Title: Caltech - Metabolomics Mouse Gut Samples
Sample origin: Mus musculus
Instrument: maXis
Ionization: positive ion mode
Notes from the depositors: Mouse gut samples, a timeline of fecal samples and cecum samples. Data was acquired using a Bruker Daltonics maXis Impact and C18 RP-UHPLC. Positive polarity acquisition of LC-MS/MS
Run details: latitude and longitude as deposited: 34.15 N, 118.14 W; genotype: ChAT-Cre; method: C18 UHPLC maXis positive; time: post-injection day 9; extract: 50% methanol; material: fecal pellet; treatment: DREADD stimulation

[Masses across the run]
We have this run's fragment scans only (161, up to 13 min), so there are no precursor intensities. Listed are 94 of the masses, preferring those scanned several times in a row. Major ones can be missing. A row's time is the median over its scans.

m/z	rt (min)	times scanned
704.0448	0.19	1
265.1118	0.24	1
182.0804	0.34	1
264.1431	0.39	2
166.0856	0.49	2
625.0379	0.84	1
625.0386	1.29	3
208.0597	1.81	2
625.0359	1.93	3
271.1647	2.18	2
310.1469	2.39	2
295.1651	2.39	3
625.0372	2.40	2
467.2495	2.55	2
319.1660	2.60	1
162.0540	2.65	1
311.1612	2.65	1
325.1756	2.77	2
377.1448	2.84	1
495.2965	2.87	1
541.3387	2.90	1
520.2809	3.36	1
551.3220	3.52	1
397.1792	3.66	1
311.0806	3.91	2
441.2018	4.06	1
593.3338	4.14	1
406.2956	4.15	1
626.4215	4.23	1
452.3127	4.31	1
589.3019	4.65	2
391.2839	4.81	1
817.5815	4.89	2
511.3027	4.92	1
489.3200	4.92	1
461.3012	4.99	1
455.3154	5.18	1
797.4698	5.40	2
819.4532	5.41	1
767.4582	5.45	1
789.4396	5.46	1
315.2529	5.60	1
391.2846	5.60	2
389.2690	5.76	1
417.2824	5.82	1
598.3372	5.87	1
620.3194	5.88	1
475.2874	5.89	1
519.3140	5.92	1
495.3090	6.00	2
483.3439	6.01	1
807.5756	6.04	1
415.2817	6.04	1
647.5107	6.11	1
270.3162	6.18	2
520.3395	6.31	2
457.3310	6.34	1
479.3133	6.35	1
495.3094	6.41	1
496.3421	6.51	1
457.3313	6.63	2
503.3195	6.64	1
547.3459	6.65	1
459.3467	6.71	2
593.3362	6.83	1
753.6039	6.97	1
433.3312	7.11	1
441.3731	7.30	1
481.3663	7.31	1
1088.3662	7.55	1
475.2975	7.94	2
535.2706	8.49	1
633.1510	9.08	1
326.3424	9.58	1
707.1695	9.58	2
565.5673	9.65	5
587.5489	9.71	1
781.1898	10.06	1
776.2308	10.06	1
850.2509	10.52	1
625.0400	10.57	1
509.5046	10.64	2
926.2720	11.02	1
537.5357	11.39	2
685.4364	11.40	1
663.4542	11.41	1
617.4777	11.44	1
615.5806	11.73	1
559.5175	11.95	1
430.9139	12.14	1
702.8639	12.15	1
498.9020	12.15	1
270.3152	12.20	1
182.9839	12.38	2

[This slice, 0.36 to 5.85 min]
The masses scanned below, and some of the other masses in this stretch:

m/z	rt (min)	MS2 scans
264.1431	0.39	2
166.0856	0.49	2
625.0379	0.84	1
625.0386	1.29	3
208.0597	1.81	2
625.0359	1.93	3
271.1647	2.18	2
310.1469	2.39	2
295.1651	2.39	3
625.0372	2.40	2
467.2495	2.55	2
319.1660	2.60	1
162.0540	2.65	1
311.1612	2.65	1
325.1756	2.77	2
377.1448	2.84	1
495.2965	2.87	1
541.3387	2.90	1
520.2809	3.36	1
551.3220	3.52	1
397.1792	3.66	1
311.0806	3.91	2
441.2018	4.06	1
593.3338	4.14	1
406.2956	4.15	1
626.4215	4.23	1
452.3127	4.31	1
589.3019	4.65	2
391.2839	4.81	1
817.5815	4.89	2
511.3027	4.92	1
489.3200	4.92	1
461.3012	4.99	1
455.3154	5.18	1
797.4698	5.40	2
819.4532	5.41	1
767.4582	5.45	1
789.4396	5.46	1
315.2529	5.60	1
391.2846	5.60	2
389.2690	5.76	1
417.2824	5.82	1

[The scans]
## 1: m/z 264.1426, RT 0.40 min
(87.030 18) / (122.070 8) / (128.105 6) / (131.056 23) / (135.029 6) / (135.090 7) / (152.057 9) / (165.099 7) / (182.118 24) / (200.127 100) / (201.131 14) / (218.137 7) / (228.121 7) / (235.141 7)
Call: Tentative composition C11H22NO6+. A better scan would help confirm this. Estimated probability 0.71.
Assigned peaks: 228.121: C11H18NO4+ (loss of 2 H2O); 218.137: C10H20NO4+ (loss of CH2O2); 200.127: C10H18NO3+ (loss of CH2O2 + H2O)

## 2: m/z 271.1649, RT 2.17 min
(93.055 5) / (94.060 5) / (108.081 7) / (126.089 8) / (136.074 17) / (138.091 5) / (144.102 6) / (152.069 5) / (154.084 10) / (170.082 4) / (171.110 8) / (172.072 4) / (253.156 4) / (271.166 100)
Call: Low-mass fragments fit 144.102 C7H14NO2+, 138.091 C8H12NO+, 93.055 C3H9O3+.

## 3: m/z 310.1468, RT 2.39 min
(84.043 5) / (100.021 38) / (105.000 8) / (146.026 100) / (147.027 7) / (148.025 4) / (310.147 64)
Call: Ion C16H24NO3S+, likely [M+H]+ of C16H23NO3S; structure open. A better scan would help confirm this. Estimated probability 0.89.
Assigned peaks: 310.147: C16H24NO3S+ (precursor); 146.026: C5H8NO2S+ (loss of C11H16O); 105.000: C3H5O2S+; 100.021: C4H6NS+
Chance of each structure for C16H23NO3S [M+H]+: CCC(C)(C)c1ccc(OCC2NC(C(=O)O)CS2)cc1 (0.13); Cc1ccc(C(C)(C)C)c(OCC2NC(C(=O)O)CS2)c1 (0.03); not listed (0.84)

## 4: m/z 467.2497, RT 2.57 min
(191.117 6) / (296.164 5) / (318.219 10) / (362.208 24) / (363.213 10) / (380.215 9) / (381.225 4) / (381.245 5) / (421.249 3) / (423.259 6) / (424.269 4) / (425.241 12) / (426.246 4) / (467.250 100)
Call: Tentative composition C22H35N4O7+. Estimated probability 0.58.
Assigned peaks: 467.250: C22H35N4O7+ (precursor); 423.259: C21H35N4O5+ (loss of CO2); 380.215: C19H30N3O5+ (loss of C3H5NO2); 318.219: C20H30O3+•; 296.164: C19H22NO2+; 191.117: C11H15N2O+
Chance of each structure for C22H34N4O7 [M+H]+: CC(=O)NC(CCCCN=c1ccn(CCCCC(NC(C)=O)C(=O)O)c(C)c1O)C(=O)O (0.23); not listed (0.77)

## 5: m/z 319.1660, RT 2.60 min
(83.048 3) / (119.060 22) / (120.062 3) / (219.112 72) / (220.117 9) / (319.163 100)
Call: Ranked ion formulas (unconfirmed): C17H23N2O4+ 0.44. Low-mass fragments fit 119.060 C7H7N2+.

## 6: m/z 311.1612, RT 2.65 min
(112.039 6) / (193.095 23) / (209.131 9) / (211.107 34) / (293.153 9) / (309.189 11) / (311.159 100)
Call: Tentative composition C15H23N2O5+. Estimated probability 0.59.
Assigned peaks: 311.159: C15H23N2O5+ (precursor); 211.107: C10H15N2O3+ (loss of C5H8O2); 193.095: C10H13N2O2+ (loss of C5H10O3); 112.039: C5H6NO2+ (loss of C10H17NO3)

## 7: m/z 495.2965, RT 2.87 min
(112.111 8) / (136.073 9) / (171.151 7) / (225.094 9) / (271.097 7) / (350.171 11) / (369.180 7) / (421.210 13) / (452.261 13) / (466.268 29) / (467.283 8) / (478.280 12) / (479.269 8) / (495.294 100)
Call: Ion C28H39N4O4+, likely [M+H]+ of C28H38N4O4; structure open. A better scan would help confirm this. Estimated probability 0.92.
Assigned peaks: 495.294: C28H39N4O4+ (precursor); 466.268: C27H36N3O4+ (loss of CH3N); 421.210: C25H29N2O4+ (loss of C3H10N2); 369.180: C21H25N2O4+ (loss of C7H14N2); 350.171: C20H22N4O2+•; 271.097: C17H11N4+; 112.111: C7H14N+
Chance of each structure for C28H38N4O4 [M+H]+: O=C1CC2NCCCNCCCCN(CCCN1)C(=O)CCc1ccc(O)c(c1)Oc1ccc2cc1 (in silico) (0.16); not listed (0.84)

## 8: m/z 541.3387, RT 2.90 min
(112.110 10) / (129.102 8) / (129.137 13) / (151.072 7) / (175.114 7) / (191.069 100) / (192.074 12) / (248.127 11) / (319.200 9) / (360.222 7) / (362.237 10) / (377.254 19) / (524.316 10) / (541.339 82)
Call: Ion C30H45N4O5+, likely [M+H]+ of C30H44N4O5; structure open. Estimated probability 0.86.
Assigned peaks: 541.339: C30H45N4O5+ (precursor); 319.200: C18H27N2O3+; 248.127: C14H18NO3+; 191.069: C11H11O3+; 129.102: C6H13N2O+

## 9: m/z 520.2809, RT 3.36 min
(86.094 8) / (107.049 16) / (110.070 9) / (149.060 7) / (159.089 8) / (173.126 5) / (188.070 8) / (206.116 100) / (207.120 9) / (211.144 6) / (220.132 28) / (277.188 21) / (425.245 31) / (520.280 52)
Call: Low-mass fragments fit 110.070 C5H8N3+, 107.049 C7H7O+.

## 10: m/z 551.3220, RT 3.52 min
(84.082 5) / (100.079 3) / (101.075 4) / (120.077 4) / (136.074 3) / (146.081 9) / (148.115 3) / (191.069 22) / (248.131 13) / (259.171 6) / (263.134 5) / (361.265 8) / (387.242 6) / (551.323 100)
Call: Tentative composition C31H43N4O5+. A better scan would help confirm this.

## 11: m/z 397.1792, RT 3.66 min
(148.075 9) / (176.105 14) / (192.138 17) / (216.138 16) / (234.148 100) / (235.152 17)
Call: Tentative composition C19H29N2O5S+. Estimated probability 0.56.
Assigned peaks: 234.148: C14H20NO2+ (loss of C5H9NO3S); 192.138: C12H18NO+; 176.105: C11H14NO+; 148.075: C9H10NO+

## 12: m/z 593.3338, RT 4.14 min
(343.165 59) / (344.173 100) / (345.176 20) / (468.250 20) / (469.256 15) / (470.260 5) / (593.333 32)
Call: Ion C33H45N4O6+, likely [M+H]+ of C33H44N4O6; structure open. Estimated probability 0.73.
Assigned peaks: 593.333: C33H45N4O6+ (precursor); 469.256: C28H37O6+ (loss of C5H8N4); 468.250: C31H34NO3+; 344.173: C22H22N3O+
Chance of each structure for C33H44N4O6 [M+H]+: CCC1=C(C)C(Cc2[nH]c(C=C3N=C(CC4NC(=O)C(C)C4CC)C(C)=C3CCC(=O)O)c(CCC(=O)O)c2C)NC1=O (in silico) (0.16); not listed (0.84)

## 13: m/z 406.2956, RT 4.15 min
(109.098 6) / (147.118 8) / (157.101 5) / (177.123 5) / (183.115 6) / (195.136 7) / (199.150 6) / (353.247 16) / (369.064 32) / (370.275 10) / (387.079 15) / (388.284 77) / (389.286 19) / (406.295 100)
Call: Ion formula C24H40NO4+; adduct and structure open. Estimated probability 0.97. Likely class: Steroids and steroid derivatives. A better scan would help confirm this.
Assigned peaks: 406.295: C24H40NO4+ (precursor); 388.284: C24H38NO3+ (loss of H2O); 353.247: C24H33O2+ (loss of 2 H2O + NH3); 195.136: C12H19O2+; 183.115: C14H15+
Chance of each structure: CC(CCC(=O)O)C1CCC2C3C(O)CC4CC(N)CCC4(C)C3CC(=O)C12C as [M+H]+ (0.06); 3,12-Diketocholanic acid, CC(CCC(=O)O)C1CCC2C3CCC4CC(=O)CCC4(C)C3CC(=O)C12C as [M+NH4]+ (0.04); CC(CCC(=O)O)C1(N)CCC2C3C(=O)CC4CC(O)CCC4(C)C3CCC21C as [M+H]+ (0.04); not listed (0.86)

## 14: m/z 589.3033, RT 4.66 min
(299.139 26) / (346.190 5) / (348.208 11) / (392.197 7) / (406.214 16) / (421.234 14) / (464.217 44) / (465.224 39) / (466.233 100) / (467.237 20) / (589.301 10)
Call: Ion C33H41N4O6+, likely [M+H]+ of C33H40N4O6; structure open. Estimated probability 0.86. Likely class: Tetrapyrroles and derivatives.
Assigned peaks: 589.301: C33H41N4O6+ (precursor); 465.224: C28H33O6+ (loss of C5H8N4); 406.214: C29H28NO+ (loss of C4H13N3O5); 392.197: C28H26NO+ (loss of C5H15N3O5); 348.208: C24H28O2+•; 346.190: C22H24N3O+
Chance of each structure for C33H40N4O6 [M+H]+: CC=C1C(=CC2=NC(=Cc3[nH]c(CC4NC(=O)C(CC)=C4C)c(C)c3CCC(=O)O)C(CCC(=O)O)=C2C)NC(=O)C1C (in silico) (0.13); not listed (0.87)

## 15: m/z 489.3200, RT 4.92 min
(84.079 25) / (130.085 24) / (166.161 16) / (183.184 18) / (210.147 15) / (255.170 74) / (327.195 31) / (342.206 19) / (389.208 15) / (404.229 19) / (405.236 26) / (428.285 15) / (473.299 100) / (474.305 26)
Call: Low-mass fragments fit 84.079 C5H10N+.

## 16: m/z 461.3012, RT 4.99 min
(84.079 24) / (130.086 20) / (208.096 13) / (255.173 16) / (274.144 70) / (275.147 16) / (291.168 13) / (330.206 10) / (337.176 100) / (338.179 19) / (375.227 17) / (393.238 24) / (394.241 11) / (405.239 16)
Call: Ion C26H41N2O5+, likely [M+H]+ of C26H40N2O5; structure open. Estimated probability 0.86.
Assigned peaks: 375.227: C21H31N2O4+ (loss of C5H10O); 330.206: C20H28NO3+ (loss of C6H13NO2); 291.168: C16H23N2O3+ (loss of C10H18O2); 274.144: C16H20NO3+ (loss of C10H21NO2); 255.173: C18H23O+; 208.096: C11H14NO3+; 130.086: C6H12NO2+; 84.079: C5H10N+

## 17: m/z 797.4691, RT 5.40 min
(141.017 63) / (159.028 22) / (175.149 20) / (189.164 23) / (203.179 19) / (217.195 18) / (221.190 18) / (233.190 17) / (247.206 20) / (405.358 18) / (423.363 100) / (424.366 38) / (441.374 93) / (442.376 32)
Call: Ion formula C42H69O14+; adduct and structure open. Another ion of the same compound would help confirm this.

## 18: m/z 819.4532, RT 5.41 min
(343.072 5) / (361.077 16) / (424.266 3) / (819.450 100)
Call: Ion formula C42H68NaO14+; adduct and structure open. A better scan would help confirm this.

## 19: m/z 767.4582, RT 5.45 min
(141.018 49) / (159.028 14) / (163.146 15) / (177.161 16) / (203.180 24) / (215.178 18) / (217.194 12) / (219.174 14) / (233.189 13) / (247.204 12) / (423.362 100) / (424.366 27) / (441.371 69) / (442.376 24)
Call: Ion formula C41H67O13+; adduct and structure open. Estimated probability 0.99.
Assigned peaks: 441.371: C30H49O2+; 247.204: C17H27O+; 233.189: C16H25O+; 219.174: C15H23O+; 217.194: C16H25+; 215.178: C16H23+; 163.146: C12H19+; 159.028: C6H7O5+; 141.018: C6H5O4+

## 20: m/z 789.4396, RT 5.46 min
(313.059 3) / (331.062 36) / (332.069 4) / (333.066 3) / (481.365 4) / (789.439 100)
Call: Likely Soyasaponin IV, CC1(C)CC(O)C2(C)CCC3(C)C(=CCC4C5(C)CCC(OC6OC(C(=O)O)C(O)C(O)C6OC6OCC(O)C(O)C6O)C(C)(CO)C5CCC43C)C2C1 or a close isomer (C41H66O13, [M+Na]+). Estimated probability 0.79.
Assigned peaks: 789.439: C41H66NaO13+ (precursor); 331.062: C11H16NaO10+
Chance of each structure for C41H66O13 [M+Na]+: Soyasaponin IV, CC1(C)CC(O)C2(C)CCC3(C)C(=CCC4C5(C)CCC(OC6OC(C(=O)O)C(O)C(O)C6OC6OCC(O)C(O)C6O)C(C)(CO)C5CCC43C)C2C1 (0.23); not listed (0.77)

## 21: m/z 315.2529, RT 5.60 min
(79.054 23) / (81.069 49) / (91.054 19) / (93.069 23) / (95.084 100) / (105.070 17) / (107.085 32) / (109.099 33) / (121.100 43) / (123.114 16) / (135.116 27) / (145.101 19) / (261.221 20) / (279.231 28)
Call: Ion formula C18H35O4+; adduct and structure open. A better scan would help confirm this. Estimated probability 0.96.
Assigned peaks: 279.231: C18H31O2+ (loss of 2 H2O); 261.221: C18H29O+ (loss of 3 H2O); 145.101: C11H13+; 135.116: C10H15+; 121.100: C9H13+; 107.085: C8H11+; 105.070: C8H9+; 95.084: C7H11+; 93.069: C7H9+; 91.054: C7H7+; 81.069: C6H9+; 79.054: C6H7+

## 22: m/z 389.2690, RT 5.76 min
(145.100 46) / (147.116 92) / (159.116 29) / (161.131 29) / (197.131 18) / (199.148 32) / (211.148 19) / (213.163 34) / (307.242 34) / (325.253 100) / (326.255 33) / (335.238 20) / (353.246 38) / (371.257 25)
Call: Ion formula C24H37O4+; adduct and structure open. Estimated probability 1.00.
Assigned peaks: 371.257: C24H35O3+ (loss of H2O); 353.246: C24H33O2+ (loss of 2 H2O); 307.242: C23H31+; 213.163: C16H21+ (loss of C8H16O4); 211.148: C16H19+ (loss of C8H18O4); 199.148: C15H19+ (loss of C9H18O4); 197.131: C15H17+ (loss of C9H20O4); 161.131: C12H17+; 159.116: C12H15+; 147.116: C11H15+; 145.100: C11H13+

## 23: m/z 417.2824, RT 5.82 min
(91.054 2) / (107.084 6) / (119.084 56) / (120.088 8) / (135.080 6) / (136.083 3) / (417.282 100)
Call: Tentative composition C20H42NaO7+. Another ion of the same compound would help confirm this. Estimated probability 0.69.
Assigned peaks: 417.282: C20H42NaO7+ (precursor); 135.080: C9H11O+; 119.084: C9H11+; 107.084: C8H11+; 91.054: C7H7+

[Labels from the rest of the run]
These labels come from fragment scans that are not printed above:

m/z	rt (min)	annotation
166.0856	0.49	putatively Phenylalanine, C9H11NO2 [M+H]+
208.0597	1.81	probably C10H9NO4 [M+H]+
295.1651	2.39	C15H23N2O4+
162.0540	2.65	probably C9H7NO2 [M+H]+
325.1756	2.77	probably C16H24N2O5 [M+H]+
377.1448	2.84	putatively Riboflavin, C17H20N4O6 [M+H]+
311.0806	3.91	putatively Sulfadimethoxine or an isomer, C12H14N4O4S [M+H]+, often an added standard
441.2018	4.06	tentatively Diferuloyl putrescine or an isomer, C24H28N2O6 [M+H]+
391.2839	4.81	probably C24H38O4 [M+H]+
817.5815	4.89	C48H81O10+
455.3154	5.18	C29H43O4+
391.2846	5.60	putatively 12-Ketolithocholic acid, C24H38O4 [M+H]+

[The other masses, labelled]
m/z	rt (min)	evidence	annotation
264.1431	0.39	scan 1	tentatively C11H22NO6+
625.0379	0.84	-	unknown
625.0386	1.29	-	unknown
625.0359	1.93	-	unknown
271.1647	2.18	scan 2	unknown
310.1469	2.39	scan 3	probably C16H23NO3S [M+H]+
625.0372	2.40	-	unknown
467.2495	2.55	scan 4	tentatively C22H35N4O7+
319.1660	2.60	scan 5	unknown
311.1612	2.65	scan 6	tentatively C15H23N2O5+
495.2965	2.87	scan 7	probably C28H38N4O4 [M+H]+
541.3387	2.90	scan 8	probably C30H44N4O5 [M+H]+
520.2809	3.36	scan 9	unknown
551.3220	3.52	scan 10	tentatively C31H43N4O5+
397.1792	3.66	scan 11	tentatively C19H29N2O5S+
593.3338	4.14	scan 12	probably C33H44N4O6 [M+H]+
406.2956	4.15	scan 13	probably C24H40NO4+
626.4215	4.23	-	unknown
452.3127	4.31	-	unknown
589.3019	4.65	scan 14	probably C33H40N4O6 [M+H]+
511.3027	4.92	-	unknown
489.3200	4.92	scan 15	unknown
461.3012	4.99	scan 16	probably C26H40N2O5 [M+H]+
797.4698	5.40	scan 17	probably C42H69O14+
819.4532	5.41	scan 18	probably C42H68NaO14+
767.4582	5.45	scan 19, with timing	probably [M+H]+ of the molecule that gives 789.4396 (likely Soyasaponin IV or an isomer)
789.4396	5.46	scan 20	likely Soyasaponin IV or an isomer, C41H66O13 [M+Na]+
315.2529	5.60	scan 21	probably C18H35O4+
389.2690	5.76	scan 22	C24H37O4+
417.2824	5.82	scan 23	tentatively C20H42NaO7+

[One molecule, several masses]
- At 5.46 min, 2 masses probably come from one molecule, likely Soyasaponin IV or an isomer (C41H66O13): 789.4396 [M+Na]+ and 767.4582 [M+H]+.